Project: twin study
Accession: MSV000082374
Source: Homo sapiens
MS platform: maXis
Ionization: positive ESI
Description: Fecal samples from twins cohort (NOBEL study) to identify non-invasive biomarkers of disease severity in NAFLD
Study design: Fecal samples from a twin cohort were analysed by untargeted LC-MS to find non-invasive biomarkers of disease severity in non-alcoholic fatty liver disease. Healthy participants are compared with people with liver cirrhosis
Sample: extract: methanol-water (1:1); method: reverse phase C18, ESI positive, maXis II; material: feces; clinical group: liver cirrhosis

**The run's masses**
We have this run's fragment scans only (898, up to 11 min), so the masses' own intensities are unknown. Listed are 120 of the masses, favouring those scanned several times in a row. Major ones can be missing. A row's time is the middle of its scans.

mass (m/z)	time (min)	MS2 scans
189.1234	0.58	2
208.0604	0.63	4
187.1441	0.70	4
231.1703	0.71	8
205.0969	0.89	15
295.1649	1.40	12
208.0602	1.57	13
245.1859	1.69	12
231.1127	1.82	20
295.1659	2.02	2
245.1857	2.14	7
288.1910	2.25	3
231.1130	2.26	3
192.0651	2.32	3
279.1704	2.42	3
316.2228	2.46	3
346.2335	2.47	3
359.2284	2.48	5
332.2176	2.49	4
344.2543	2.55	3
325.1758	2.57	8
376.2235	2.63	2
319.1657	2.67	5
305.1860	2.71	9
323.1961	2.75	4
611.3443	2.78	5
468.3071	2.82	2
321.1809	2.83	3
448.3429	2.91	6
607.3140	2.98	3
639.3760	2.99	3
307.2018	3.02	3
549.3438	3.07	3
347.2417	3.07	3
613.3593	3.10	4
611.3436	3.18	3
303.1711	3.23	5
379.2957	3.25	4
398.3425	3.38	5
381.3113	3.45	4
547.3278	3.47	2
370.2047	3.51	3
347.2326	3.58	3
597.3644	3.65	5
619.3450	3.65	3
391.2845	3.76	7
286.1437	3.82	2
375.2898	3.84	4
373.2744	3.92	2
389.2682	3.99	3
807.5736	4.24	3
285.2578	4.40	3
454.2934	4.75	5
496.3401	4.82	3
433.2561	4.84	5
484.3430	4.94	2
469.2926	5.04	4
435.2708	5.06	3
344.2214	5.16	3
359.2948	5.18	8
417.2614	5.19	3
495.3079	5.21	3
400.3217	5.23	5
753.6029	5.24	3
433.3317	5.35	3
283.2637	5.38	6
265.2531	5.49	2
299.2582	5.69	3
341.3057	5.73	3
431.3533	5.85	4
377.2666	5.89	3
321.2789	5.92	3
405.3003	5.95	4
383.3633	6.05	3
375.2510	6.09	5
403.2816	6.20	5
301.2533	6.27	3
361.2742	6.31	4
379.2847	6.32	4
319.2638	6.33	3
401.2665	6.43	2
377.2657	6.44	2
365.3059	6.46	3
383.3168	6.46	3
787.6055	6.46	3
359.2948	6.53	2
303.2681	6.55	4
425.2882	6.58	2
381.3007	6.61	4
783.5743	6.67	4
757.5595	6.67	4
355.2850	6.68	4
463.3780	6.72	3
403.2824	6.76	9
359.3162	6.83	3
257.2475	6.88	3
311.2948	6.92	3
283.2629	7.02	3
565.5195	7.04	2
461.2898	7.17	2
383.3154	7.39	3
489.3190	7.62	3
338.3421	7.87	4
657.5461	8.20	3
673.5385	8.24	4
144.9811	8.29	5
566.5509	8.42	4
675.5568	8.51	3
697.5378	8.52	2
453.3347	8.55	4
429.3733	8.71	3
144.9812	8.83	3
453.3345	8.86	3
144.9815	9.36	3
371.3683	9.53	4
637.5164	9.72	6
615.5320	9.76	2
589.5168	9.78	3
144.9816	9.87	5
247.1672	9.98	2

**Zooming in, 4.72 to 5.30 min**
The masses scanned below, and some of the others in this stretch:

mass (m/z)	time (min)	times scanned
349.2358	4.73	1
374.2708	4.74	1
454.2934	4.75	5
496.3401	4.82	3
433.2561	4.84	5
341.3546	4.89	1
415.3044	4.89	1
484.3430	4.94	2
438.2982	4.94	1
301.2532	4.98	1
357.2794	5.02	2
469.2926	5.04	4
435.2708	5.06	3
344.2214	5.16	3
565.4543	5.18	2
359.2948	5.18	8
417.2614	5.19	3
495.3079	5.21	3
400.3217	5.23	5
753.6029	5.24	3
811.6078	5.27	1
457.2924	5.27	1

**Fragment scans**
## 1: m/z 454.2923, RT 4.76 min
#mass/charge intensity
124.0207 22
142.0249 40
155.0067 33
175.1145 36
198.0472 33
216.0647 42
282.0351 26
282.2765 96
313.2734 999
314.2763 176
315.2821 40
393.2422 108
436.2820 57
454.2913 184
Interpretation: Fragments are those of a lysophosphatidylethanolamine. Mass fits LPE 16:0, C21H44NO7P, as [M+H]+. Branching and the place of the chain on the backbone are not determined.
Peaks: m/z 313.2734 C19H37O3+; m/z 436.2820 C21H43NO6P+ loss of H2O; m/z 454.2913 C21H45NO7P+ (precursor)

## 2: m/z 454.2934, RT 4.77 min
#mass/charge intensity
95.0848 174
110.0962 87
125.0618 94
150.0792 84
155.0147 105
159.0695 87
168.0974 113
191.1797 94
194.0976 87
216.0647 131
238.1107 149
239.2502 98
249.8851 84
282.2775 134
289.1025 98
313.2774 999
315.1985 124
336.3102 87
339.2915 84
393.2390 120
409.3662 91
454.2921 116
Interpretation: Composition C21H45NO7P+; not identified further. Some main peaks are unassigned, so the spectrum may be mixed.

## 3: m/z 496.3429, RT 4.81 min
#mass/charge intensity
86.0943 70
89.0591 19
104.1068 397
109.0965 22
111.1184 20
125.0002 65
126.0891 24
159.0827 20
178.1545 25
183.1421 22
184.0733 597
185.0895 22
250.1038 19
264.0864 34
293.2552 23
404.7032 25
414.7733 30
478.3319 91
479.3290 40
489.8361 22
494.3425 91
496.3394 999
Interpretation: Composition C24H51NO7P+; not identified further. This scan alone may not settle the call. Estimated probability 0.95.
Peaks: m/z 104.1068 C5H14NO+; m/z 125.0002 C2H6O4P+; m/z 184.0733 C5H15NO4P+; m/z 496.3394 C24H51NO7P+ (precursor)

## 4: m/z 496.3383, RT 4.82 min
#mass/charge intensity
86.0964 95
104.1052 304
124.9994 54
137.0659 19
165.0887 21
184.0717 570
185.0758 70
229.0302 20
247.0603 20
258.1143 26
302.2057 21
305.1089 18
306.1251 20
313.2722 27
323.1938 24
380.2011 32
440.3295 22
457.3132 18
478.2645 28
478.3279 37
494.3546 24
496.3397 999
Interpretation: Fragments are those of a lysophosphatidylcholine. Mass fits LPC 16:0, C24H50NO7P, as [M+H]+.
Peaks: m/z 86.0964 C5H12N+; m/z 124.9994 C2H6O4P+; m/z 184.0717 C5H15NO4P+; m/z 313.2722 C19H37O3+; m/z 478.3279 C24H49NO6P+ loss of H2O; m/z 496.3397 C24H51NO7P+ (precursor)

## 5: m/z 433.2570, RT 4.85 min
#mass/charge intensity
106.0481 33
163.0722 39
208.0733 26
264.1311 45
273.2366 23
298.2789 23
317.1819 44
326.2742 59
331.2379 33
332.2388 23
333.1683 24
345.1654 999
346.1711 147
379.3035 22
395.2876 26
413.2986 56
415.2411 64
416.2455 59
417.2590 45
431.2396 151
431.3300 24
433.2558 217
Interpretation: Best ion formula, uncertain: C25H37O6+. Some main peaks are unassigned, so the spectrum may be mixed.

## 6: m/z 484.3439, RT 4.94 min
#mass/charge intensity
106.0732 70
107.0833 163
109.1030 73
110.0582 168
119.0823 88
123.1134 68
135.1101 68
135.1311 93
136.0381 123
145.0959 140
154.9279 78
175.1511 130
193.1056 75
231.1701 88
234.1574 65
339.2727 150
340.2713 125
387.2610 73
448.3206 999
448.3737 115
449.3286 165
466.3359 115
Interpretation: Best ion formula, uncertain: C30H46NO4+. This scan alone may not settle the call. Estimated probability 0.78.
Peaks: m/z 136.0381 C7H6NO2+; m/z 448.3206 C30H42NO2+ loss of 2 H2O; m/z 449.3286 C30H43NO2+•

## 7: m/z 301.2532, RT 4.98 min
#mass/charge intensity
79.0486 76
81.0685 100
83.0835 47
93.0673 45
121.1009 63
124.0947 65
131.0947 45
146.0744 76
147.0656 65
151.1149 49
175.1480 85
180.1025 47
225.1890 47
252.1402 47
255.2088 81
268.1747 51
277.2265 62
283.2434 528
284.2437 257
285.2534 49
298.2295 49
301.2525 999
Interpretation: Best ion formula, uncertain: C21H33O+.

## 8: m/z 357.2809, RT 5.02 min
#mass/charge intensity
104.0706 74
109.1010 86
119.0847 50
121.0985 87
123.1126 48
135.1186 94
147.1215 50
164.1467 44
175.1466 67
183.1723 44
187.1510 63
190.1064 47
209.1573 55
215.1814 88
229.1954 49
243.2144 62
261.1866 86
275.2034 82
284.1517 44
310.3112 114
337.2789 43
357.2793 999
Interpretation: Composition C24H37O2+; not identified further. This scan alone may not settle the call.

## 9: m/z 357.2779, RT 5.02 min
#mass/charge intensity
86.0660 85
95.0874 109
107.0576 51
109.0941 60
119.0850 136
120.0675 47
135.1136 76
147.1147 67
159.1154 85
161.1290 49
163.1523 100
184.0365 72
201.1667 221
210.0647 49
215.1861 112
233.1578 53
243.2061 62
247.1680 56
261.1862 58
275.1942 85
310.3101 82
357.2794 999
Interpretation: Composition C24H37O2+; not identified further.

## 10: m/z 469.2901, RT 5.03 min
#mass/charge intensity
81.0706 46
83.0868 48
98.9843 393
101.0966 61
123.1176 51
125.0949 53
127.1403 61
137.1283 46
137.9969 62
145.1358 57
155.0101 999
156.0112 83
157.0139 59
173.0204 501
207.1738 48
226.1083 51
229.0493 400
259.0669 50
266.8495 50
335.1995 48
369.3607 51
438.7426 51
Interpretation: A weak lead: LPG O-16:1, C22H45O8P, [M+H]+. This scan alone may not settle the call. Estimated probability 0.50.
Peaks: m/z 81.0706 C6H9+; m/z 98.9843 H4O4P+; m/z 101.0966 C6H13O+; m/z 125.0949 C8H13O+; m/z 155.0101 C3H8O5P+; m/z 173.0204 C3H10O6P+; m/z 207.1738 C14H23O+

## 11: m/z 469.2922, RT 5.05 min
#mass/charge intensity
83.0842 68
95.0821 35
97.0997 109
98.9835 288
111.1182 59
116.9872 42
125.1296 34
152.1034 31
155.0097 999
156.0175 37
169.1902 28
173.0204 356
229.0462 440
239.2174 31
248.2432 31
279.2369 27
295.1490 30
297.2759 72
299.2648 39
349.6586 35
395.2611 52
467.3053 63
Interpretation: Lipid LPG O-16:1 (C22H45O8P, [M+H]+); chains and positions are not fixed. Estimated probability 0.91.
Peaks: m/z 98.9835 H4O4P+; m/z 155.0097 C3H8O5P+; m/z 173.0204 C3H10O6P+; m/z 229.0462 C6H14O7P+

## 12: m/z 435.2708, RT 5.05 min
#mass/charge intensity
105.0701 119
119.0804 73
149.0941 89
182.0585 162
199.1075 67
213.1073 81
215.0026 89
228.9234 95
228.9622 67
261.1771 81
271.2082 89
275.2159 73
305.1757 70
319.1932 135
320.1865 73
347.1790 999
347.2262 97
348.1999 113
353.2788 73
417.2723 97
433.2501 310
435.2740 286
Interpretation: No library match. Formula: undetermined. Low-mass fragments fit 119.0804 C4H11N2O2+, 105.0701 C8H9+.

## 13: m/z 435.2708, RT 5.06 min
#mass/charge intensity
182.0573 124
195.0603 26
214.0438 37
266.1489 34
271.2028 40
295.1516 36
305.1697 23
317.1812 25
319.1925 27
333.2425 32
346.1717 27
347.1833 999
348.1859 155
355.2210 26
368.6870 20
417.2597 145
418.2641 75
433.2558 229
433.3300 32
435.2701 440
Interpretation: Best ion formula, uncertain: C23H40NaO6+. The call may need more than this one scan. Estimated probability 0.69.
Peaks: m/z 182.0573 C9H10O4+•; m/z 347.1833 C18H28NaO5+ loss of C5H12O; m/z 417.2597 C23H38NaO5+ loss of H2O; m/z 435.2701 C23H40NaO6+ (precursor)

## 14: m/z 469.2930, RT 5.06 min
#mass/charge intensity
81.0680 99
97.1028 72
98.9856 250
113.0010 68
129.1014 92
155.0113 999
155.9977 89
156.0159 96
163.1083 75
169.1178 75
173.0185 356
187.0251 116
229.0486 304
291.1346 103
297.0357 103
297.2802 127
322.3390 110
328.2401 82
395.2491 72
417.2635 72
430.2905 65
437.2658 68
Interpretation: Best ion formula, uncertain: C22H46O8P+. This scan alone may not settle the call.

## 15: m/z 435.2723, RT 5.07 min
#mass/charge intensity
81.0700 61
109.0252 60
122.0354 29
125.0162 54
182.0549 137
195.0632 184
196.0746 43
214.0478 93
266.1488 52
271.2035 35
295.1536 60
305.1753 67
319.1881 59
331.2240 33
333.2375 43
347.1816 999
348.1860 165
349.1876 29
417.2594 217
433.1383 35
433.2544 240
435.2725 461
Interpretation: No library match. Formula: undetermined. Neutral losses: H2O to 417.2594. Low-mass fragments fit 81.0700 C6H9+.

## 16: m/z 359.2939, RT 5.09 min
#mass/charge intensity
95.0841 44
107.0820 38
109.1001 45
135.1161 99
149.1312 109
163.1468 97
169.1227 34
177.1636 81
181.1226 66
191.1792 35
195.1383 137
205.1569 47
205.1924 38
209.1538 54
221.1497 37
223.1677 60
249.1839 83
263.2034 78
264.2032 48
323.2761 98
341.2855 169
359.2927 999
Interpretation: [M+H-H2O]+ of C24H40O3; best candidate, uncertain: Lithocholic acid, CC(CCC(=O)O)C1CCC2C3CCC4CC(O)CCC4(C)C3CCC12C.

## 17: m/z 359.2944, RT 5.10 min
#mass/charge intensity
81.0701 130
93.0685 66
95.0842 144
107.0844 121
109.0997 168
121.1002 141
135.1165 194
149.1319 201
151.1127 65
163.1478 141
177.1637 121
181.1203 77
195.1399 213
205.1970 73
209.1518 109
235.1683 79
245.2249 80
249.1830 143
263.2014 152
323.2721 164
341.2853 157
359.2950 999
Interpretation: [M+H-H2O]+ of C24H40O3; best candidate, uncertain: Lithocholic acid, CC(CCC(=O)O)C1CCC2C3CCC4CC(O)CCC4(C)C3CCC12C. Estimated probability 0.52. Class: Steroids and steroid derivatives.
Chance of each structure for C24H40O3 [M+H-H2O]+: Lithocholic acid, CC(CCC(=O)O)C1CCC2C3CCC4CC(O)CCC4(C)C3CCC12C (0.52); CC(CCC(=O)O)C1CCC2C3CCC4(O)CCCCC4(C)C3CCC12C (0.04); CC(CCC(=O)O)C1CCC2C3CCC4CCCC(O)C4(C)C3CCC12C (0.04); not listed (0.40)
Peaks: m/z 81.0701 C6H9+; m/z 107.0844 C8H11+; m/z 121.1002 C9H13+; m/z 135.1165 C10H15+; m/z 149.1319 C11H17+; m/z 163.1478 C12H19+; m/z 177.1637 C13H21+; m/z 209.1518 C13H21O2+; m/z 235.1683 C15H23O2+; m/z 245.2249 C18H29+; m/z 249.1830 C16H25O2+; m/z 263.2014 C17H27O2+ loss of C7H12; m/z 323.2721 C24H35+ loss of 2 H2O; m/z 359.2950 C24H39O2+ (precursor)

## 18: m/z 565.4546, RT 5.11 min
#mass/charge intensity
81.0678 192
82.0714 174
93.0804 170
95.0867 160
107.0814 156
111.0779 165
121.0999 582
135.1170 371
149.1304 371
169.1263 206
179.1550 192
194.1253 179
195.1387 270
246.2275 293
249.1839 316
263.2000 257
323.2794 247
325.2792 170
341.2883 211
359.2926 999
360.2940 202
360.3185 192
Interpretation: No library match. Formula: undetermined. Low-mass fragments fit 135.1170 C10H15+.

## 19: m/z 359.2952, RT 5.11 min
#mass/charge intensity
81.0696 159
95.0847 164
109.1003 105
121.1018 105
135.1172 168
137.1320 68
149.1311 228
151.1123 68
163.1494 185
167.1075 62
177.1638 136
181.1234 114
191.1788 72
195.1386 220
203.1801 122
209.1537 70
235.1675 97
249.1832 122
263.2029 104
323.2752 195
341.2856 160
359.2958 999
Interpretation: [M+H-H2O]+ of C24H40O3; best candidate, uncertain: Lithocholic acid, CC(CCC(=O)O)C1CCC2C3CCC4CC(O)CCC4(C)C3CCC12C. Estimated probability 0.52. Class: Steroids and steroid derivatives.
Chance of each structure for C24H40O3 [M+H-H2O]+: Lithocholic acid, CC(CCC(=O)O)C1CCC2C3CCC4CC(O)CCC4(C)C3CCC12C (0.52); CC(CCC(=O)O)C1CCC2C3CCC4(O)CCCCC4(C)C3CCC12C (0.04); CC(CCC(=O)O)C1CCC2C3CCC4CCCC(O)C4(C)C3CCC12C (0.04); not listed (0.40)
Peaks: m/z 81.0696 C6H9+; m/z 95.0847 C7H11+; m/z 109.1003 C8H13+; m/z 121.1018 C9H13+; m/z 135.1172 C10H15+; m/z 137.1320 C10H17+; m/z 149.1311 C11H17+; m/z 151.1123 C10H15O+; m/z 177.1638 C13H21+; m/z 191.1788 C14H23+; m/z 195.1386 C12H19O2+; m/z 203.1801 C15H23+; m/z 209.1537 C13H21O2+; m/z 235.1675 C15H23O2+; m/z 249.1832 C16H25O2+; m/z 359.2958 C24H39O2+ (precursor)

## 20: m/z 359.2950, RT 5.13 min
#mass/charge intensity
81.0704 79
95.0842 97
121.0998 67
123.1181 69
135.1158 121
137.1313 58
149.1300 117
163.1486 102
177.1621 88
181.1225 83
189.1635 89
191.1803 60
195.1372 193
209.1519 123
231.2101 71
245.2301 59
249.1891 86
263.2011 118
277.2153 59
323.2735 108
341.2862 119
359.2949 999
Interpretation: [M+H-H2O]+ of C24H40O3; best candidate, uncertain: Lithocholic acid, CC(CCC(=O)O)C1CCC2C3CCC4CC(O)CCC4(C)C3CCC12C. Estimated probability 0.52. Class: Steroids and steroid derivatives.
Chance of each structure for C24H40O3 [M+H-H2O]+: Lithocholic acid, CC(CCC(=O)O)C1CCC2C3CCC4CC(O)CCC4(C)C3CCC12C (0.52); CC(CCC(=O)O)C1CCC2C3CCC4(O)CCCCC4(C)C3CCC12C (0.04); CC(CCC(=O)O)C1CCC2C3CCC4CCCC(O)C4(C)C3CCC12C (0.04); not listed (0.40)
Peaks: m/z 81.0704 C6H9+; m/z 95.0842 C7H11+; m/z 121.0998 C9H13+; m/z 135.1158 C10H15+; m/z 137.1313 C10H17+; m/z 163.1486 C12H19+; m/z 177.1621 C13H21+; m/z 181.1225 C11H17O2+; m/z 189.1635 C14H21+; m/z 195.1372 C12H19O2+; m/z 209.1519 C13H21O2+; m/z 231.2101 C17H27+; m/z 263.2011 C17H27O2+ loss of C7H12; m/z 277.2153 C18H29O2+ loss of C6H10; m/z 323.2735 C24H35+ loss of 2 H2O; m/z 359.2949 C24H39O2+ (precursor)

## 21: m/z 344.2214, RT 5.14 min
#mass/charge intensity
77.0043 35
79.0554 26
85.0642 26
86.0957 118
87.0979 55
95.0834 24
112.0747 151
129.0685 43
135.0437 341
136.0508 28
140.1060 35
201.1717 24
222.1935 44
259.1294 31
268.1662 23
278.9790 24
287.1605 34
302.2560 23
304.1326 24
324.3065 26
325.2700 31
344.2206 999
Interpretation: [M+H]+ of C21H29NO3; probably Piperolein B, O=C(CCCCCCC=Cc1ccc2c(c1)OCO2)N1CCCCC1 or a near isomer. Estimated probability 0.75.
Chance of each structure for C21H29NO3 [M+H]+: Piperolein B, O=C(CCCCCCC=Cc1ccc2c(c1)OCO2)N1CCCCC1 (0.43); O=C(CCCCCCCC=Cc1ccc2c(c1)OCO2)N1CCCC1 (0.05); not listed (0.52)
Peaks: m/z 85.0642 C5H9O+; m/z 86.0957 C5H12N+; m/z 112.0747 C6H10NO+; m/z 129.0685 C10H9+; m/z 135.0437 C8H7O2+; m/z 140.1060 C8H14NO+; m/z 344.2206 C21H30NO3+ (precursor)

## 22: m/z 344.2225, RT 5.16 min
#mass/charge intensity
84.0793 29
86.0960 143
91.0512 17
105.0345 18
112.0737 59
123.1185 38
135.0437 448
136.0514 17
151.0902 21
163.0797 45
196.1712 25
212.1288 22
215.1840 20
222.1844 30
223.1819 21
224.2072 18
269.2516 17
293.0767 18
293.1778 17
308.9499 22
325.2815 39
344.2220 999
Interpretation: Tentatively Piperolein B, O=C(CCCCCCC=Cc1ccc2c(c1)OCO2)N1CCCCC1 or a related isomer (C21H29NO3, [M+H]+). Estimated probability 0.58. Class: Benzodioxoles.
Chance of each structure for C21H29NO3 [M+H]+: Piperolein B, O=C(CCCCCCC=Cc1ccc2c(c1)OCO2)N1CCCCC1 (0.42); O=C(CCCCCCCC=Cc1ccc2c(c1)OCO2)N1CCCC1 (0.06); not listed (0.52)
Peaks: m/z 86.0960 C5H12N+; m/z 135.0437 C8H7O2+; m/z 212.1288 C11H18NO3+; m/z 222.1844 C14H24NO+; m/z 344.2220 C21H30NO3+ (precursor)

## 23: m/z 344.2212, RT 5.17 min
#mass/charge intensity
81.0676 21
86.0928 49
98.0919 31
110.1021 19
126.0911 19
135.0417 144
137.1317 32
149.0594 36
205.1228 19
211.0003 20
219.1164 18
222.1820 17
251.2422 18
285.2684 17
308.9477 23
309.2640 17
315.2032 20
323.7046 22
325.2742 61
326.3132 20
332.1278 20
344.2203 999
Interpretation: Composition C21H30NO3+; not identified further. This scan alone may not settle the call.

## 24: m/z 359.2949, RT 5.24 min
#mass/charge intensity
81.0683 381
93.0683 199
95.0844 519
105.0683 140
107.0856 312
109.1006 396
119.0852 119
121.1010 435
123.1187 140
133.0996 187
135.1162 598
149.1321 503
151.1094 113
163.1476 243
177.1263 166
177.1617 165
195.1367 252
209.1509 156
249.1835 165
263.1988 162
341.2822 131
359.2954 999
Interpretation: [M+H-H2O]+ of C24H40O3; probably Lithocholic acid, CC(CCC(=O)O)C1CCC2C3CCC4CC(O)CCC4(C)C3CCC12C or a near isomer. Estimated probability 0.82.
Chance of each structure for C24H40O3 [M+H-H2O]+: Lithocholic acid, CC(CCC(=O)O)C1CCC2C3CCC4CC(O)CCC4(C)C3CCC12C (0.30); CC(CCC(=O)O)C1CCC2C3CCC4CCCC(O)C4(C)C3CCC12C (0.04); 7alpha-Hydroxy-5beta-cholan-24-oic Acid, CC(CCC(=O)O)C1CCC2C3C(O)CC4CCCCC4(C)C3CCC12C (0.03); not listed (0.63)
Peaks: m/z 95.0844 C7H11+; m/z 107.0856 C8H11+; m/z 109.1006 C8H13+; m/z 119.0852 C9H11+; m/z 121.1010 C9H13+; m/z 135.1162 C10H15+; m/z 149.1321 C11H17+; m/z 163.1476 C12H19+; m/z 177.1263 C12H17O+; m/z 195.1367 C12H19O2+; m/z 249.1835 C16H25O2+; m/z 263.1988 C17H27O2+ loss of C7H12; m/z 341.2822 C24H37O+ loss of H2O; m/z 359.2954 C24H39O2+ (precursor)

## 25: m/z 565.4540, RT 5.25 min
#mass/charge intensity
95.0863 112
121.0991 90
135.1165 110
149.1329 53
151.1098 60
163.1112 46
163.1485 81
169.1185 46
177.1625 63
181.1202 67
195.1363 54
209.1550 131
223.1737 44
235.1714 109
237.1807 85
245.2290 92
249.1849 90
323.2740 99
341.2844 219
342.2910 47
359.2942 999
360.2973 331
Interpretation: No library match. Formula: undetermined. Low-mass fragments fit 163.1485 C12H19+, 149.1329 C11H17+, 135.1165 C10H15+, 95.0863 C7H11+.

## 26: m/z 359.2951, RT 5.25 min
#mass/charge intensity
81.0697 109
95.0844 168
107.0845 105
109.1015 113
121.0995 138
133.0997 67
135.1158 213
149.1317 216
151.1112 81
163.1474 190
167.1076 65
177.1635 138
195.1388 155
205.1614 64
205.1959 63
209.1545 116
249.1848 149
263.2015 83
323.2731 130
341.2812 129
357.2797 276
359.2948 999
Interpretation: Composition C24H39O2+; not identified further. Estimated probability 1.00. Class: Steroids and steroid derivatives.
Peaks: m/z 81.0697 C6H9+; m/z 95.0844 C7H11+; m/z 107.0845 C8H11+; m/z 109.1015 C8H13+; m/z 135.1158 C10H15+; m/z 149.1317 C11H17+; m/z 151.1112 C10H15O+; m/z 163.1474 C12H19+; m/z 177.1635 C13H21+; m/z 249.1848 C16H25O2+; m/z 263.2015 C17H27O2+ loss of C7H12; m/z 323.2731 C24H35+ loss of 2 H2O; m/z 341.2812 C24H37O+ loss of H2O; m/z 359.2948 C24H39O2+ (precursor)

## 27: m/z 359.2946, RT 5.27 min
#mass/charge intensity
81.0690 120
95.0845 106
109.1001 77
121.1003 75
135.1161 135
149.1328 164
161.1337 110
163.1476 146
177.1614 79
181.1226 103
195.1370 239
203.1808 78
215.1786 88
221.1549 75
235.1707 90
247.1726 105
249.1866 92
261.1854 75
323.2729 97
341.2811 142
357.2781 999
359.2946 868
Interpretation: Composition C24H39O2+; not identified further.

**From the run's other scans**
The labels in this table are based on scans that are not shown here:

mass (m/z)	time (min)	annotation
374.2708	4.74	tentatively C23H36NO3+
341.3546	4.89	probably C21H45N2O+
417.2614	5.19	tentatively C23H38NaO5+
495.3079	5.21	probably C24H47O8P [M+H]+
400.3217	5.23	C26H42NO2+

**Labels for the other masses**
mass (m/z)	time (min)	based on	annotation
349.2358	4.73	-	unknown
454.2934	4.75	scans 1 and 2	LPE 16:0, C21H44NO7P [M+H]+
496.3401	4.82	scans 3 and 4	LPC 16:0, C24H50NO7P [M+H]+
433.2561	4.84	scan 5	tentatively C25H37O6+ (the spectrum may be mixed)
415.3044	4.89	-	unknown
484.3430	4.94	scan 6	tentatively C30H46NO4+
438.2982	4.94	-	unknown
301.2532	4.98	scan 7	tentatively C21H33O+
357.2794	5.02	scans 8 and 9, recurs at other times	probably C24H37O2+ (perhaps background, or a peak's tail)
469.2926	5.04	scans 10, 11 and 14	LPG O-16:1, C22H45O8P [M+H]+
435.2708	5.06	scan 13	tentatively C23H40NaO6+
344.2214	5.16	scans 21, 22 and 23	likely Piperolein B or an isomer, C21H29NO3 [M+H]+
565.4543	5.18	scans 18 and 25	unknown
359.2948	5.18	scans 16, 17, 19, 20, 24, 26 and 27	likely Lithocholic acid or an isomer, C24H40O3 [M+H-H2O]+
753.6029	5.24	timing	probably [2M+H]+ of the molecule that gives 359.2948 (likely Lithocholic acid or an isomer)
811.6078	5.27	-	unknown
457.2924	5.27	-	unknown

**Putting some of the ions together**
- At 5.18 min, 2 masses probably come from one molecule, likely Lithocholic acid or an isomer (C24H40O3): 359.2948 [M+H-H2O]+ and 753.6029 [2M+H]+.